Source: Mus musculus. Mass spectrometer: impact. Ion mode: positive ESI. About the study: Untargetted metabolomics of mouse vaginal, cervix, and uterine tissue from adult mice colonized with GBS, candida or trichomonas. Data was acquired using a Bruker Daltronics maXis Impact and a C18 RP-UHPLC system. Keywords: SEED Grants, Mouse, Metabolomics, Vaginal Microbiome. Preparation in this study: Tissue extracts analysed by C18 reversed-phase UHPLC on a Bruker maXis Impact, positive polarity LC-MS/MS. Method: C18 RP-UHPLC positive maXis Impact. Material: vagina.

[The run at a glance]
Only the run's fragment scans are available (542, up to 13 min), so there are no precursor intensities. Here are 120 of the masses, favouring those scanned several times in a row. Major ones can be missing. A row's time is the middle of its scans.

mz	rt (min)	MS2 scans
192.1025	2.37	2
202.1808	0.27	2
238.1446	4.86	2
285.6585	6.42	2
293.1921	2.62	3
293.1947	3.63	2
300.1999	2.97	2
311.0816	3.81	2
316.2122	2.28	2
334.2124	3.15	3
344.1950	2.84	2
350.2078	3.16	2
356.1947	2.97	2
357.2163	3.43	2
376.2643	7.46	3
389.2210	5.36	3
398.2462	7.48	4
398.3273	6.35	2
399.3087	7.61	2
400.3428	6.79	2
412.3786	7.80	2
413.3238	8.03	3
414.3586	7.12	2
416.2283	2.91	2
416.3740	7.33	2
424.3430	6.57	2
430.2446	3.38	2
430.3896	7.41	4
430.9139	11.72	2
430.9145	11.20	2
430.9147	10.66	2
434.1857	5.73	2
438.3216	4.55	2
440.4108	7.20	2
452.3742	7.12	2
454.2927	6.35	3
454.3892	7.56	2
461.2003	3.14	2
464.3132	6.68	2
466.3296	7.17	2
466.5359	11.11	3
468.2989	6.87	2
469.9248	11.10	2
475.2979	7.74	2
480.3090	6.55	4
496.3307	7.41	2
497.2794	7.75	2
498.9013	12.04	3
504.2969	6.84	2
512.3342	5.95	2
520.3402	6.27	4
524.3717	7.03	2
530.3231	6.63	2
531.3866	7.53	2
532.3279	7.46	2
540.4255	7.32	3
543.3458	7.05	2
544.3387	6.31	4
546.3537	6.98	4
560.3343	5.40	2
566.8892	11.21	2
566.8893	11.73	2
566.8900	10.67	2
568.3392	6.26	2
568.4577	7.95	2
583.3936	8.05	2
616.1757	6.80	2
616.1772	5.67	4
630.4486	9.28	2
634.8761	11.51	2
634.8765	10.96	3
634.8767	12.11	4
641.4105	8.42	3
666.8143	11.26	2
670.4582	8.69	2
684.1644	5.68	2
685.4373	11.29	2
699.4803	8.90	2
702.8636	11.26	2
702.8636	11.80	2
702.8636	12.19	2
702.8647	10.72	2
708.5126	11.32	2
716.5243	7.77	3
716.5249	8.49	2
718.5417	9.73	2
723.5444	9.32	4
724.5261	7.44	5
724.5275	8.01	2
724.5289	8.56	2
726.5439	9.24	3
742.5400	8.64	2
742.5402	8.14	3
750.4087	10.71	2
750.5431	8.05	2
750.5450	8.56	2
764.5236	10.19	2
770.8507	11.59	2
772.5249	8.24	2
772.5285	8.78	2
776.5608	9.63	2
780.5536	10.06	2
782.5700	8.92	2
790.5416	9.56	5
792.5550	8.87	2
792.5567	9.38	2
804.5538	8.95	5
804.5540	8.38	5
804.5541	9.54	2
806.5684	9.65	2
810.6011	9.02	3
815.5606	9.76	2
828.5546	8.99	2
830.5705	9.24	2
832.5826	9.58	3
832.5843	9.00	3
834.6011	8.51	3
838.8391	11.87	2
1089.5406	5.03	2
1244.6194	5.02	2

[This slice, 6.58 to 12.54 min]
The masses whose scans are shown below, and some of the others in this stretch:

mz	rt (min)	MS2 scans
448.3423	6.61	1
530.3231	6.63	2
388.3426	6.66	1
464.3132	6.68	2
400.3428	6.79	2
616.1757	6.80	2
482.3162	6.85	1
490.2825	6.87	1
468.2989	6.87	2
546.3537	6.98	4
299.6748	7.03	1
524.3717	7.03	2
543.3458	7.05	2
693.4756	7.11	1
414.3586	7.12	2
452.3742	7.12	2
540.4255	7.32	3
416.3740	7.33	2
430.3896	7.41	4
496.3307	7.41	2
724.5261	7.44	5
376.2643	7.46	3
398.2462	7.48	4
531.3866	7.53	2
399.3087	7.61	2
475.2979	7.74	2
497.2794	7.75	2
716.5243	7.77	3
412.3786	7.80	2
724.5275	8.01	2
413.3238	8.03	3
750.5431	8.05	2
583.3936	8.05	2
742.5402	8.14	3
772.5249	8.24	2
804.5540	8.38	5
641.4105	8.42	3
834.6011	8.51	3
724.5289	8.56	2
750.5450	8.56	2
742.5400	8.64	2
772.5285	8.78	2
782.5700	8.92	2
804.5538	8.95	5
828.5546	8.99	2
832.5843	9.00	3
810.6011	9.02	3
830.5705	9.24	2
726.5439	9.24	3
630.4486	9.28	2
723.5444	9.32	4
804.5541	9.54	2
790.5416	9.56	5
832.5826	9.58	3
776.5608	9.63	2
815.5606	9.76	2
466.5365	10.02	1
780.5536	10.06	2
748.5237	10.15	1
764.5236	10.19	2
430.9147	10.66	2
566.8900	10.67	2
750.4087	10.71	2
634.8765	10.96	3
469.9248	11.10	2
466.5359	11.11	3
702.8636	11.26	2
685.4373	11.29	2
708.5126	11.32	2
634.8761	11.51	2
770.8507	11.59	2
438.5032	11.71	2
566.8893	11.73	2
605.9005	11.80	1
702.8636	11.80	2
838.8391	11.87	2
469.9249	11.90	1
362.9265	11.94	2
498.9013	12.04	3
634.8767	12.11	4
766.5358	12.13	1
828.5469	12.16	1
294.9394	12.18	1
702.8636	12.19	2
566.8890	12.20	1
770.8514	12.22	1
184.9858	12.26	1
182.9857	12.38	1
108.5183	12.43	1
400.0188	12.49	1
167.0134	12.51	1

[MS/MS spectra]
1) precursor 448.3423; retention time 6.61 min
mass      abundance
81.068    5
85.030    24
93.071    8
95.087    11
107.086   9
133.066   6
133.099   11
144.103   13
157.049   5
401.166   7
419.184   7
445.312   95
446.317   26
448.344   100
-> Composition C27H46NO4+; not identified further. A better scan would help confirm this. Some main peaks are unassigned, so the spectrum may be mixed.

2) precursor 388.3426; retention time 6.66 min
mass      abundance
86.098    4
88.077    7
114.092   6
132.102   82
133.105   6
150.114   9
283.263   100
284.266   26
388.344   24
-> [M+H]+ of C22H45NO4; probably 2-[bis(2-hydroxyethyl)amino]ethyl hexadecanoate, CCCCCCCCCCCCCCCC(=O)OCCN(CCO)CCO or a near isomer. Likely class: Fatty Acyls.
Peak assignments:
- 88.077 C4H10NO+
- 114.092 C6H12NO+
- 132.102 C6H14NO2+
- 283.263 C18H35O2+
- 388.344 precursor

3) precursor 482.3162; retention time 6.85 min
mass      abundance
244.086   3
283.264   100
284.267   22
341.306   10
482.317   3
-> Ranked ion formulas (unconfirmed): C23H50NO5P2+ 0.09.

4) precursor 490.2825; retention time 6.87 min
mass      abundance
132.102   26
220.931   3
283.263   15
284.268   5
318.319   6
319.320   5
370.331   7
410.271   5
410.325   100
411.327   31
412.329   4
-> C22H45NNaO7S+; most likely C22H45NO7S as [M+Na]+. No structure assigned.
Chance of each structure for C22H45NO7S [M+Na]+:
- CCCCCCCCCCCCCCCC(=O)OCCN(CCO)CCOS(=O)(=O)O (in silico) (20%)
- other (80%)
Peak assignments:
- 132.102 C6H14NO2+
- 283.263 C18H35O2+
- 410.271 C21H41NNaO3S+ (CH4O4 lost)
- 410.325 C22H45NNaO4+ (SO3 lost)

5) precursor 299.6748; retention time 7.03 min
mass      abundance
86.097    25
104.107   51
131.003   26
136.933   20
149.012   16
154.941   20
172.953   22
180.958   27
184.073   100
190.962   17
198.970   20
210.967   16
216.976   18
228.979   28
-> Low-mass fragments fit 86.097 C5H12N+.

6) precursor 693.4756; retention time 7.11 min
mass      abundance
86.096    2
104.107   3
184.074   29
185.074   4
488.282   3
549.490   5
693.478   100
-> Low-mass fragments fit 104.107 C5H14NO+, 86.096 C5H12N+.

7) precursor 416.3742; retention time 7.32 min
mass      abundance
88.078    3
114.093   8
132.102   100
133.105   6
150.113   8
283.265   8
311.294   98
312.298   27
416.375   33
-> Tentatively CCCCCCCCCCCCCCCCCC(=O)OCCN(CCO)CCO or a related isomer (C24H49NO4, [M+H]+). Likely class: Fatty Acyls.
Peak assignments:
- 132.102 C6H14NO2+
- 150.113 C6H16NO3+
- 283.265 C18H35O2+
- 311.294 C20H39O2+
- 416.375 precursor

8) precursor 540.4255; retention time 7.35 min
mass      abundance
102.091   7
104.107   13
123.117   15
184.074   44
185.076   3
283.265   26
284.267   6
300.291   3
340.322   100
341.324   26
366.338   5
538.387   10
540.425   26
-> Low-mass fragments fit 123.117 C9H15+, 104.107 C5H14NO+.

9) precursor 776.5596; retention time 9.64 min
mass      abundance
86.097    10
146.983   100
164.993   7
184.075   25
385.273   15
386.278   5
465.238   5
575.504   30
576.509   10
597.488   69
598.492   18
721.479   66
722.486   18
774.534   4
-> Ion formula probably C45H79NO7P+. Another ion of the same compound would help confirm this. Some main peaks are unassigned, so the spectrum may be mixed.

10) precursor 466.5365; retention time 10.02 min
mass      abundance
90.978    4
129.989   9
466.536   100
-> Ion formula probably C32H68N+. A better scan would help confirm this.

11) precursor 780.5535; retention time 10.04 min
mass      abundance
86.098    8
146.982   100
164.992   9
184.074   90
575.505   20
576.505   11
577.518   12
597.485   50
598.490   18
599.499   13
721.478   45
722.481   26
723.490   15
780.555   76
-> Tentatively the lipid PC 34:2 (C42H80NO8P, [M+Na]+).
Peak assignments:
- 146.982 C2H5NaO4P+
- 164.992 C2H7NaO5P+
- 721.478 C39H71NaO8P+ (C3H9N lost)
- 780.555 precursor

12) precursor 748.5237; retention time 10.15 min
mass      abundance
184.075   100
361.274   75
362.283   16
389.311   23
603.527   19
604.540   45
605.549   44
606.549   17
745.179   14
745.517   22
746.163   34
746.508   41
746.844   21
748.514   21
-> No confident match or formula.

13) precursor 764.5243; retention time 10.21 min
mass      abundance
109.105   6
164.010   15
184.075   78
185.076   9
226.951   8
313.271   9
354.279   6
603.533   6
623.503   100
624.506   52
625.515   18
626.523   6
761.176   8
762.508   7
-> Composition C43H75NO8P+; not identified further. Likely class: Glycerophospholipids.
Peak assignments:
- 184.075 C5H15NO4P+

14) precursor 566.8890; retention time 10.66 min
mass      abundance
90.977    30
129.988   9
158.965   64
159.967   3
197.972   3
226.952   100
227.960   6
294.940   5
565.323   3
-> Likely salt cluster ion.

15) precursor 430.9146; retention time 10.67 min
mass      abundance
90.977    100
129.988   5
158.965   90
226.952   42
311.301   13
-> Likely salt cluster ion.

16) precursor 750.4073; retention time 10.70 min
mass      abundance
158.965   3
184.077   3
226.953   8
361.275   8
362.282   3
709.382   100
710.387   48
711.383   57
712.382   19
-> Ranked ion formulas (unconfirmed): C39H60NO13+ 0.35.

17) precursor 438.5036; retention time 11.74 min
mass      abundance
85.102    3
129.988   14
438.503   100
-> Likely inorganic or metal-containing ion.

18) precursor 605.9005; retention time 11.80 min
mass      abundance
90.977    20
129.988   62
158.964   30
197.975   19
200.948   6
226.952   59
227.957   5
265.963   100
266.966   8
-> Likely inorganic or metal-containing ion.

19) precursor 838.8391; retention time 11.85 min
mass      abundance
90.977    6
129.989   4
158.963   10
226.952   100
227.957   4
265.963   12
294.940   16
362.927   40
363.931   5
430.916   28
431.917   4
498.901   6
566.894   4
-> Likely salt cluster ion.

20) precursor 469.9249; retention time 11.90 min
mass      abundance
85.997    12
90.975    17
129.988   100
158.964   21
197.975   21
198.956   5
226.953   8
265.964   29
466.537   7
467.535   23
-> Likely inorganic or metal-containing ion.

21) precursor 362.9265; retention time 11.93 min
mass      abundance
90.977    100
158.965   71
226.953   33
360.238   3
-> Likely salt cluster ion.

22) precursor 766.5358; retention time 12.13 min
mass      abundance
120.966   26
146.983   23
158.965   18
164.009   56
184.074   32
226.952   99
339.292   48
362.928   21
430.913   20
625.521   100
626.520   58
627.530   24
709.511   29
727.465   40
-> Composition C43H77NO8P+; not identified further.

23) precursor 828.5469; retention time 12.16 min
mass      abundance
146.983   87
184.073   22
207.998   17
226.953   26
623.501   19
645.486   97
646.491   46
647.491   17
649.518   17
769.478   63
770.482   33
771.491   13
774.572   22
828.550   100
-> Composition C46H80NNaO8P+; not identified further. Likely class: Glycerophospholipids.
Peak assignments:
- 146.983 C2H5NaO4P+
- 207.998 C3H8NNaO6P+
- 769.478 C43H71NaO8P+ (C3H9N lost)
- 828.550 precursor

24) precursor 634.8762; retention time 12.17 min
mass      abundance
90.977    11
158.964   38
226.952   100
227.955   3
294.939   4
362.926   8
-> Likely salt cluster ion.

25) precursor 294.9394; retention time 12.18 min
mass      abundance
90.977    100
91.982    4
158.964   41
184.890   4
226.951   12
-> Likely salt cluster ion.

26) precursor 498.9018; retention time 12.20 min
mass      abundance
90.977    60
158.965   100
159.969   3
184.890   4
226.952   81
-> Likely salt cluster ion.

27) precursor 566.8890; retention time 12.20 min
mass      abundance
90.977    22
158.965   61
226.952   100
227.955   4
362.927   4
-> Likely salt cluster ion.

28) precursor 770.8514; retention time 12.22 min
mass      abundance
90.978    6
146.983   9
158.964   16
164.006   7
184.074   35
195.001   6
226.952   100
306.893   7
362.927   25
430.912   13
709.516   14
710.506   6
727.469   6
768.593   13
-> Likely salt cluster ion. A better scan would help confirm this.

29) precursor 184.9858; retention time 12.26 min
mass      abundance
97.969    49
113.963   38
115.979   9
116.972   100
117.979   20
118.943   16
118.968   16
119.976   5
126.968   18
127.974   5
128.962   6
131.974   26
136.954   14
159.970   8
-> Likely inorganic or metal-containing ion. A better scan would help confirm this.

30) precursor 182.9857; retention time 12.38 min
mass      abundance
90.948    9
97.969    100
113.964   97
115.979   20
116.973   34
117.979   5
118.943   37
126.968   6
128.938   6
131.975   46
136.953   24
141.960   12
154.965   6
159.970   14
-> Likely inorganic or metal-containing ion.

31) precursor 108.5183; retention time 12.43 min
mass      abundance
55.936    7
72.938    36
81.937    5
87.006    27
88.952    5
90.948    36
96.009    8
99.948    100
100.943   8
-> Likely inorganic or metal-containing ion. A better scan would help confirm this.

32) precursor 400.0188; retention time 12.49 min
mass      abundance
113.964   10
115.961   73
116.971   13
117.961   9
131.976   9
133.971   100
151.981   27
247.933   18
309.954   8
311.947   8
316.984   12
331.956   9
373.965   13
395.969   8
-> Likely inorganic or metal-containing ion.

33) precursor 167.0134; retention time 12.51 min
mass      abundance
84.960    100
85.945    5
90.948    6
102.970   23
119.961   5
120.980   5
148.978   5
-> Likely inorganic or metal-containing ion.

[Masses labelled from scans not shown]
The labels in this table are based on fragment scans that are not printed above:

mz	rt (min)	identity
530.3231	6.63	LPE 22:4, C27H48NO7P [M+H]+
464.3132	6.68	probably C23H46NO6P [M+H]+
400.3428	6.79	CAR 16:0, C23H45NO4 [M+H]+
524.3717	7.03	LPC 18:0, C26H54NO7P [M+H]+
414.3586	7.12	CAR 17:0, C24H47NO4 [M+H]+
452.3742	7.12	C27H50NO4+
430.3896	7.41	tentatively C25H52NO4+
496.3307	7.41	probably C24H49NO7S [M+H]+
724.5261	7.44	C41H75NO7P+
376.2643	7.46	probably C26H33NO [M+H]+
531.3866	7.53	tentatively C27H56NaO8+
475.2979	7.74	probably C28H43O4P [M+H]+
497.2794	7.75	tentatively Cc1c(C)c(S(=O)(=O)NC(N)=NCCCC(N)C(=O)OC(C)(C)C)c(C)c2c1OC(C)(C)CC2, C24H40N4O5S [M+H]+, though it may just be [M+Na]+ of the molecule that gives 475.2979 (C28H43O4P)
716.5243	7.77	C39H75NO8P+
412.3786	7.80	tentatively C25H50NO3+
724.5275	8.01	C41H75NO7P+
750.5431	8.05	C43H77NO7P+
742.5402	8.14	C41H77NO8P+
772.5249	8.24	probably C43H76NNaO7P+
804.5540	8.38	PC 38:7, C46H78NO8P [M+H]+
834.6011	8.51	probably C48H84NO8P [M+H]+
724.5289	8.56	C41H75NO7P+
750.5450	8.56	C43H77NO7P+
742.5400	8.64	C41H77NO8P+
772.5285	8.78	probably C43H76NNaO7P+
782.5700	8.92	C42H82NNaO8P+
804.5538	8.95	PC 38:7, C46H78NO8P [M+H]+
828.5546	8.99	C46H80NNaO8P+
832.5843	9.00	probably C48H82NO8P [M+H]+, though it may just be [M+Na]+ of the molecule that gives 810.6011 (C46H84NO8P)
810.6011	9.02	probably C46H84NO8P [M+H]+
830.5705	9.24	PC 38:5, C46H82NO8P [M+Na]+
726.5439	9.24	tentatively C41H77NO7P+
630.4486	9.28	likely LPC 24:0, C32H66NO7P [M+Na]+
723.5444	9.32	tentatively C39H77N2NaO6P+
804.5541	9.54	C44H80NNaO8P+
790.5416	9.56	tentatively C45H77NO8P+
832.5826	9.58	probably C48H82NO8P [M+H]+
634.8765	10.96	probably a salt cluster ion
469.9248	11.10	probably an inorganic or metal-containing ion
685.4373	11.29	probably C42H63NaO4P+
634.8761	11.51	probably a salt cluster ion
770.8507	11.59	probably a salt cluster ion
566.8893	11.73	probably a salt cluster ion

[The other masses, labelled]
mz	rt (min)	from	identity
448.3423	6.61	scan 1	probably C27H46NO4+ (the spectrum may be mixed)
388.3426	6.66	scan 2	likely 2-[bis(2-hydroxyethyl)amino]ethyl hexadecanoate or an isomer, C22H45NO4 [M+H]+, usually a lab contaminant
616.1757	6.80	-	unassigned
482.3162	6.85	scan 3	unassigned
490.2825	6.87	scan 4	probably C22H45NO7S [M+Na]+
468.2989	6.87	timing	probably [M+H]+ of the molecule that gives 490.2825 (C22H45NO7S)
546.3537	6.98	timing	probably [M+Na]+ of the molecule that gives 524.3717 (LPC 18:0)
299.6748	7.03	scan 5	unassigned
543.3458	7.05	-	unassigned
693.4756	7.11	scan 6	unassigned
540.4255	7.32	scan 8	unassigned
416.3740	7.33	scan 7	tentatively CCCCCCCCCCCCCCCCCC(=O)OCCN(CCO)CCO or an isomer, C24H49NO4 [M+H]+, usually a lab contaminant
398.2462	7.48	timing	probably [M+Na]+ of the molecule that gives 376.2643 (C26H33NO)
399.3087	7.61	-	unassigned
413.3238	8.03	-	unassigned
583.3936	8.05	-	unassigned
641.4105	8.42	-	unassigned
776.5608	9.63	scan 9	tentatively C45H79NO7P+ (the spectrum may be mixed)
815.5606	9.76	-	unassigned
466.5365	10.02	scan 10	tentatively C32H68N+
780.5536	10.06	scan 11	tentatively PC 34:2, C42H80NO8P [M+Na]+
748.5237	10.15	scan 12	unassigned
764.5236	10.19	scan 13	C43H75NO8P+
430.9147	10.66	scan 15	probably a salt cluster ion
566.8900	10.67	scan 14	probably a salt cluster ion
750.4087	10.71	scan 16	unassigned
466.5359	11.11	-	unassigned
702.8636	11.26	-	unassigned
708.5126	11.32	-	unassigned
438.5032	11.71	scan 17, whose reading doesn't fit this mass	unassigned
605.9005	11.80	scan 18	probably an inorganic or metal-containing ion
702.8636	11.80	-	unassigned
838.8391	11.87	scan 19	probably a salt cluster ion
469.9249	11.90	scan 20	probably an inorganic or metal-containing ion
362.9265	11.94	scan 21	probably a salt cluster ion
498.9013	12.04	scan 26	probably a salt cluster ion
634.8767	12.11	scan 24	probably a salt cluster ion
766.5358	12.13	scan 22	probably C43H77NO8P+
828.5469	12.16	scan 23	C46H80NNaO8P+
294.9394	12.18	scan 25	probably a salt cluster ion
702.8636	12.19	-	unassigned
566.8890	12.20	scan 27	probably a salt cluster ion
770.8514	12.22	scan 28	probably a salt cluster ion
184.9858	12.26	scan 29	probably an inorganic or metal-containing ion
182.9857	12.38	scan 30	probably an inorganic or metal-containing ion
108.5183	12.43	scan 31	probably an inorganic or metal-containing ion
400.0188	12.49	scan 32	probably an inorganic or metal-containing ion
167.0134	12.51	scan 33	probably an inorganic or metal-containing ion

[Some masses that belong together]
- At 6.87 min, 2 masses probably come from one molecule, C22H45NO7S: 490.2825 [M+Na]+ and 468.2989 [M+H]+.
- At 7.03 min, 2 masses probably come from one molecule, LPC 18:0 (C26H54NO7P): 524.3717 [M+H]+ and 546.3537 [M+Na]+.
- At 7.46 min, 2 masses probably come from one molecule, C26H33NO: 376.2643 [M+H]+ and 398.2462 [M+Na]+.